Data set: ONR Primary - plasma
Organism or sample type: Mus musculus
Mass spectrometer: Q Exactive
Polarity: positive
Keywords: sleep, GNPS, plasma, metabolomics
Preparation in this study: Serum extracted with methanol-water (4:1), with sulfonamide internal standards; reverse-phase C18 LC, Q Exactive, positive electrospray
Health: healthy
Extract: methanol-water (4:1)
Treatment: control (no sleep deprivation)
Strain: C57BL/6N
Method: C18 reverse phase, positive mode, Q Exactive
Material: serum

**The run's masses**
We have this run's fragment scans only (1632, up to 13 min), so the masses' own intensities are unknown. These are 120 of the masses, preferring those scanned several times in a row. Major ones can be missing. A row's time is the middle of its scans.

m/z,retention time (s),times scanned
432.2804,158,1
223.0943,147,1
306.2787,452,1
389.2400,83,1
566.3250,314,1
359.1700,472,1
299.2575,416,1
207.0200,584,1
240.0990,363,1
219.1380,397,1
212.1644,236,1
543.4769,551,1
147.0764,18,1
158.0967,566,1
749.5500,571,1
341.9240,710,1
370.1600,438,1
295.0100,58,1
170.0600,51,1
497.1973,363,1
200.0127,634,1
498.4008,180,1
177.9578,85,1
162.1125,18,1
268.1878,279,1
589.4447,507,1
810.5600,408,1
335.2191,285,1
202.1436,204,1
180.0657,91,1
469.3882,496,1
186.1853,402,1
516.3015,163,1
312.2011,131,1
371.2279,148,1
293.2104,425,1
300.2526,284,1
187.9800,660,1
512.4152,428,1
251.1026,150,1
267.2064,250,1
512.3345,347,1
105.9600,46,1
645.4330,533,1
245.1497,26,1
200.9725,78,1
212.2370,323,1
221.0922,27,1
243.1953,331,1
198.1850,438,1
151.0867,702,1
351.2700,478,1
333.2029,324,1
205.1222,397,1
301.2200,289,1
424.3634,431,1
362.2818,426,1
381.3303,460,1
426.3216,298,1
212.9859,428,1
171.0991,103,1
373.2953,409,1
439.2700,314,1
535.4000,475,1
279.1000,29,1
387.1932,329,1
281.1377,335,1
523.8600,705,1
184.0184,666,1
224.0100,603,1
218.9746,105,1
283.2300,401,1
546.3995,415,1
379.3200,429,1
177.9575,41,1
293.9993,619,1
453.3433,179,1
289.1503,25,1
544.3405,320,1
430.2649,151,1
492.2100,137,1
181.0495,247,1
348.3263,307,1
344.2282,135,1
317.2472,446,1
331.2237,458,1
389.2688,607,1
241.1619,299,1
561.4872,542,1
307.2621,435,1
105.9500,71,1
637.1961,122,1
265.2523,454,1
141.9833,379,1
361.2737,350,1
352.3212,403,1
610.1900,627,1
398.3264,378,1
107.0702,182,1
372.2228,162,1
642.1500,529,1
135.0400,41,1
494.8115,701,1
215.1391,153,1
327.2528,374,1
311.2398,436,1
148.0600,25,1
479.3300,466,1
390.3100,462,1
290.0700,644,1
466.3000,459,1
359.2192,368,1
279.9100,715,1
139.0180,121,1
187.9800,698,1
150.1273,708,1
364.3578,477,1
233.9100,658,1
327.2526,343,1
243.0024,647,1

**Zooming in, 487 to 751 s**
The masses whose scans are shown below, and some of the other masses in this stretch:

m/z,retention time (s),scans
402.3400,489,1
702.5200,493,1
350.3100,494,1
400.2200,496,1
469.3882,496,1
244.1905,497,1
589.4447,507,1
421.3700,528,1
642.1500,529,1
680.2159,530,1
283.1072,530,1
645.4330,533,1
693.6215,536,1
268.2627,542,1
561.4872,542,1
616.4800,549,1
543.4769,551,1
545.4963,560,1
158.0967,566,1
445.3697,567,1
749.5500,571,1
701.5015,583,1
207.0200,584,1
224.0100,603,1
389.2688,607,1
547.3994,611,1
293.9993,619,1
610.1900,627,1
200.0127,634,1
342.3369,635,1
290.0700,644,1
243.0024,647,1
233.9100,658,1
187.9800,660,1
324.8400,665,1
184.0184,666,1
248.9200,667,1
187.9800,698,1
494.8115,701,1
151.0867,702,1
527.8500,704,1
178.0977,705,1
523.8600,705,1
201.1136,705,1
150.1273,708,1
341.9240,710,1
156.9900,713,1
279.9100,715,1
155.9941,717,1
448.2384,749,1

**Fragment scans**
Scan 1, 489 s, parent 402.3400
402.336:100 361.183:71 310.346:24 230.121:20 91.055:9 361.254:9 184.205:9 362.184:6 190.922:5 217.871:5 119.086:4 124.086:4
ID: By mass alone: 119.086 C9H11+, 91.055 C7H7+.

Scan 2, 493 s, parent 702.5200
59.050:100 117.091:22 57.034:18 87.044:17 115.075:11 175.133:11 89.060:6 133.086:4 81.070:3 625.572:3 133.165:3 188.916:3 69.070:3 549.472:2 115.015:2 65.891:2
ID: By mass alone: 117.091 C6H13O2+, 115.075 C6H11O2+, 89.060 C4H9O2+, 87.044 C4H7O2+, 59.050 C3H7O+, 57.034 C3H5O+. Tentative formulas, best first: C44H68N3O4+, score 0.20.

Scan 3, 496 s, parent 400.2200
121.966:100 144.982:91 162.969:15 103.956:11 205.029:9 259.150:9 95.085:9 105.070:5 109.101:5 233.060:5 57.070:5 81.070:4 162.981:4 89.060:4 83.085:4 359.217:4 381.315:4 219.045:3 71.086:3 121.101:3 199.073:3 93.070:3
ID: By mass alone: 109.101 C8H13+, 105.070 C8H9+, 95.085 C7H11+.

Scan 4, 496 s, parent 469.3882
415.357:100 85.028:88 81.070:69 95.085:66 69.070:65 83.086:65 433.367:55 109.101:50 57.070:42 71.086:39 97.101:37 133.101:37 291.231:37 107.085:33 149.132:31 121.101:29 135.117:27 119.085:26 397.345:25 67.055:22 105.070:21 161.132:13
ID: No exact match. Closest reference: MG 24:1 ([M+H]+ 441.3938), shifted by +27.9949 (+CO). 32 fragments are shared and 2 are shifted. Ion C28H53O5+, neutral C28H52O5. The link is tentative.
Assigned peaks:
161.132 C12H17+
149.132 C11H17+
135.117 C10H15+
133.101 C10H13+
121.101 C9H13+
119.085 C9H11+
109.101 C8H13+
107.085 C8H11+
105.070 C8H9+
97.101 C7H13+
95.085 C7H11+
85.028 C4H5O2+
83.086 C6H11+
81.070 C6H9+
71.086 C5H11+
69.070 C5H9+
67.055 C5H7+
57.070 C4H9+

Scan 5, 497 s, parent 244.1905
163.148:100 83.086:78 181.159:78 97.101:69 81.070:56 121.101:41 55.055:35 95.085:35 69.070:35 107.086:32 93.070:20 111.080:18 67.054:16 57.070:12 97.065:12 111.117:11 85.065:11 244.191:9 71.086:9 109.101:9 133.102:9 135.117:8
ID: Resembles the [M+H]+ spectrum of Brassylic acid (O=C(O)CCCCCCCCCCCC(=O)O, m/z 245.1747); the precursor differs by +HN -O. 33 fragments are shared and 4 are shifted. Likely C13H25NO3, observed as [M+H]+. Suggests O replaced by NH (such as acid to amide).
Assigned peaks:
244.191 precursor
181.159 C12H21O+
163.148 C12H19+
135.117 C10H15+
121.101 C9H13+
111.080 C7H11O+
109.101 C8H13+
107.086 C8H11+
97.101 C7H13+
97.065 C6H9O+
95.085 C7H11+
93.070 C7H9+
85.065 C5H9O+
83.086 C6H11+
81.070 C6H9+
71.086 C5H11+
69.070 C5H9+
67.054 C5H7+
57.070 C4H9+
55.055 C4H7+

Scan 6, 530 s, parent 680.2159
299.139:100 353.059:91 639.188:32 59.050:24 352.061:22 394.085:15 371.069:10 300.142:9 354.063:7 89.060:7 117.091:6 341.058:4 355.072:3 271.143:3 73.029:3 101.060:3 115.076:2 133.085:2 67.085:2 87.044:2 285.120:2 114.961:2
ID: By mass alone: 117.091 C6H13O2+, 89.060 C4H9O2+, 59.050 C3H7O+.

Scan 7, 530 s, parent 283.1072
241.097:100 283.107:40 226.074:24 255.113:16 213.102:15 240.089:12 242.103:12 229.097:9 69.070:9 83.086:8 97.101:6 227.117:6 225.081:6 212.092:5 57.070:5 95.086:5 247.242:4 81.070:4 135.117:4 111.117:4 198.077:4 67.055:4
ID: Best ion formula, uncertain: C16H15N2O3+. The call may need more than this one scan. (p = 0.59).
Assigned peaks:
283.107 precursor
255.113 C15H15N2O2+
241.097 C14H13N2O2+
240.089 C14H12N2O2+•
229.097 C13H13N2O2+
227.117 C14H15N2O+
226.074 C13H10N2O2+•
213.102 C13H13N2O+
81.070 C6H9+
69.070 C5H9+
57.070 C4H9+

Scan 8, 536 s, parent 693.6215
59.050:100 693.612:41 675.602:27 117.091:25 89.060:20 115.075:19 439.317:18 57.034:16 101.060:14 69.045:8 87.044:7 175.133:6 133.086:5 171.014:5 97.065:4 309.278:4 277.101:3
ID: Tentative formulas, best first: C44H85O3S+, score 0.66. If right, neutral C44H84O3S, [M+H]+. Assuming C44H85O3S+: peaks explained: 175.133 C9H19O3+, 117.091 C6H13O2+, 115.075 C6H11O2+, 101.060 C5H9O2+, 97.065 C6H9O+, 87.044 C4H7O2+, 59.050 C3H7O+, 57.034 C3H5O+.

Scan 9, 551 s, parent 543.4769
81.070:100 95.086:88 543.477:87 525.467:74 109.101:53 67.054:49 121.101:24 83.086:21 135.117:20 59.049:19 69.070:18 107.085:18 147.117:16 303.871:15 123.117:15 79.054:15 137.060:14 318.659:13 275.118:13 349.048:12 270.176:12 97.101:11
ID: Ion formula C36H63O3+; adduct and structure open. (p = 0.94).
Assigned peaks:
543.477 precursor
525.467 C36H61O2+
147.117 C11H15+
137.060 C8H9O2+
135.117 C10H15+
123.117 C9H15+
121.101 C9H13+
109.101 C8H13+
107.085 C8H11+
97.101 C7H13+
95.086 C7H11+
83.086 C6H11+
81.070 C6H9+
79.054 C6H7+
69.070 C5H9+
67.054 C5H7+
59.049 C3H7O+

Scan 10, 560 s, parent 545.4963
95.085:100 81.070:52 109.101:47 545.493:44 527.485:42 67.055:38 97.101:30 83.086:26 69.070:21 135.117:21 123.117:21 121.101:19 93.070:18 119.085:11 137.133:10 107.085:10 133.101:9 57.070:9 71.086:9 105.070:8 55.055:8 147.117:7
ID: Best formula C33H68O3S as [M+H]+; not identified further.
Assigned peaks:
545.493 precursor
527.485 C33H67O2S+
147.117 C11H15+
137.133 C10H17+
135.117 C10H15+
133.101 C10H13+
123.117 C9H15+
121.101 C9H13+
119.085 C9H11+
109.101 C8H13+
107.085 C8H11+
105.070 C8H9+
97.101 C7H13+
95.085 C7H11+
93.070 C7H9+
83.086 C6H11+
81.070 C6H9+
71.086 C5H11+
69.070 C5H9+
67.055 C5H7+
57.070 C4H9+
55.055 C4H7+

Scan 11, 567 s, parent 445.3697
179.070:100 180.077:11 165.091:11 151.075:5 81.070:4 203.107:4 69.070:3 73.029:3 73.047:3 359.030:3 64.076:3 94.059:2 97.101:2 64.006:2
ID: Ion formula C29H49O3+; adduct and structure open. (p = 0.99).
Chance of each structure for C29H48O3 [M+H]+:
Cc1c(C)c2c(c(C=O)c1O)CCC(C)(CCCC(C)CCCC(C)CCCC(C)C)O2 8%
Cc1c(C)c2c(c(C)c1O)C(=O)CC(C)(CCCC(C)CCCC(C)CCCC(C)C)O2 6%
Cc1c(O)c(C=O)c(C)c2c1CCC(C)(CCCC(C)CCCC(C)CCCC(C)C)O2 5%
Cc1c(O)c(C)c2c(c1C=O)OC(C)(CCCC(C)CCCC(C)CCCC(C)C)CC2 4%
CC(=CCC1=C(C)C(=O)C2(C)OC2(C)C1=O)CCCC(C)CCCC(C)CCCC(C)C 4%
not listed 73%
Assigned peaks:
179.070 C10H11O3+
165.091 C10H13O2+
151.075 C9H11O2+

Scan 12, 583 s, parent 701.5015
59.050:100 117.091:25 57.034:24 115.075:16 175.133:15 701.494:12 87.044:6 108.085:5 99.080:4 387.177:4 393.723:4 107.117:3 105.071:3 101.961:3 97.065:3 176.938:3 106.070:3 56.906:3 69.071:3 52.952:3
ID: By mass alone: 117.091 C6H13O2+, 115.075 C6H11O2+, 87.044 C4H7O2+, 59.050 C3H7O+, 57.034 C3H5O+. Tentative formulas, best first: C39H73O8S+, score 0.08.

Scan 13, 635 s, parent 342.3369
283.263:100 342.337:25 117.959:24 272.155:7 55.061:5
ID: Ion formula C21H44NO2+; adduct and structure open. (p = 0.97).
Assigned peaks:
342.337 precursor
283.263 C18H35O2+

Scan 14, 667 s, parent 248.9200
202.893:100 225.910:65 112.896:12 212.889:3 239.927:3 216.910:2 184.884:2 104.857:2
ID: Likely inorganic or metal-containing ion. (p = 0.80)

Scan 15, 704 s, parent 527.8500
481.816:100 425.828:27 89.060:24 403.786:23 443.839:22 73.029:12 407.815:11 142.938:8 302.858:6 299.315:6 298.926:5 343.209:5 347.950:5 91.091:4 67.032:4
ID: Likely inorganic or metal-containing ion. (p = 0.65)

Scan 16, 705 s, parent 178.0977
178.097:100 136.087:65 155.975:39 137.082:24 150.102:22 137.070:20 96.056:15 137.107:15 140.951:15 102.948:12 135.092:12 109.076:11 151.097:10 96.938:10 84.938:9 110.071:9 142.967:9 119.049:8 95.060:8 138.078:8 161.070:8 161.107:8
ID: Ion formula C9H12N3O+; adduct and structure open. (p = 0.92).
Assigned peaks:
178.097 precursor
161.070 C9H9N2O+
150.102 C8H12N3+
138.078 C7H10N2O+•
137.070 C7H9N2O+
136.087 C7H10N3+
135.092 C8H11N2+
119.049 C8H7O+
110.071 C5H8N3+
109.076 C6H9N2+
96.056 C4H6N3+
95.060 C5H7N2+

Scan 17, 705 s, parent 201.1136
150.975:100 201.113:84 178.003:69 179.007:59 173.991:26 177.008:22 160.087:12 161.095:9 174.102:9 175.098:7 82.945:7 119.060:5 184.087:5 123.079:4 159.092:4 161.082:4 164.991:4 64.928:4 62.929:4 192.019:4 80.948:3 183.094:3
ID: Best ion formula, uncertain: C11H13N4+. A better scan would help confirm this. Much of the strong signal is not assigned to this ion.

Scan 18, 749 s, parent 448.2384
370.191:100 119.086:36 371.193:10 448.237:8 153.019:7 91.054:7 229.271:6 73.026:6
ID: Likely CC(C)(c1ccccc1)c1cc(-n2nc3ccccc3n2)c(O)c(C(C)(C)c2ccccc2)c1 (C30H29N3O, [M+H]+). (p = 0.81). Class: Azoles.
Chance of each structure for C30H29N3O [M+H]+:
CC(C)(c1ccccc1)c1cc(-n2nc3ccccc3n2)c(O)c(C(C)(C)c2ccccc2)c1 81%
not listed 19%
Assigned peaks:
448.237 precursor
370.191 C24H24N3O+
119.086 C9H11+
91.054 C7H7+

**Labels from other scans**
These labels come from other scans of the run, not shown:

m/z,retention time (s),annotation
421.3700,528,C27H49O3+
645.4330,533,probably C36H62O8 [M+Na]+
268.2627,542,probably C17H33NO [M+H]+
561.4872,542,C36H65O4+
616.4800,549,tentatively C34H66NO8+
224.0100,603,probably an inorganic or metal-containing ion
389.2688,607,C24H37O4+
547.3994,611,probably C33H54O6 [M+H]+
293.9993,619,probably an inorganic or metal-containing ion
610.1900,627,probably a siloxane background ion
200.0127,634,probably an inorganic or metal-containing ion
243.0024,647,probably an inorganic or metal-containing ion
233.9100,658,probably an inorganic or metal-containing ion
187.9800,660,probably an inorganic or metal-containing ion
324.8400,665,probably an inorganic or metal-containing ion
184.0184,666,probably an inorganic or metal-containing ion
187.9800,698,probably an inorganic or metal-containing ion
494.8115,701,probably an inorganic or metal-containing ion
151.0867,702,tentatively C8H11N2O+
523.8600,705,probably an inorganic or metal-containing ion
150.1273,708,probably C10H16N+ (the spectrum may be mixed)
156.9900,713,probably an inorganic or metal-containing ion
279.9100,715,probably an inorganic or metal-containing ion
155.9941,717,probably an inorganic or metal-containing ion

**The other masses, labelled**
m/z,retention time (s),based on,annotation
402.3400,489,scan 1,unassigned
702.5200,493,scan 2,unassigned
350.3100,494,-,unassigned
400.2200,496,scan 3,unassigned
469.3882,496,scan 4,probably C28H52O5 [M+H]+
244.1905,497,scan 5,probably C13H25NO3 [M+H]+
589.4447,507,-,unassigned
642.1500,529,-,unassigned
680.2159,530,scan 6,unassigned
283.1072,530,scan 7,tentatively C16H15N2O3+
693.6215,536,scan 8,unassigned
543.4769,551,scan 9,C36H63O3+
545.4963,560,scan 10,probably C33H68O3S [M+H]+
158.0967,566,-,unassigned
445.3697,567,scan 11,C29H49O3+
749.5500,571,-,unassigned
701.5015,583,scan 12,unassigned
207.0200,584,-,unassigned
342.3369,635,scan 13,C21H44NO2+
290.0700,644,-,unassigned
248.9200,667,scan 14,probably an inorganic or metal-containing ion
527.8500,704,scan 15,probably an inorganic or metal-containing ion
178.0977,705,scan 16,C9H12N3O+
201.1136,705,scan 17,tentatively C11H13N4+ (the spectrum may be mixed)
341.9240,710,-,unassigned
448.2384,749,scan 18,"likely CC(C)(c1ccccc1)c1cc(-n2nc3ccccc3n2)c(O)c(C(C)(C)c2ccccc2)c1, C30H29N3O [M+H]+, usually a lab contaminant"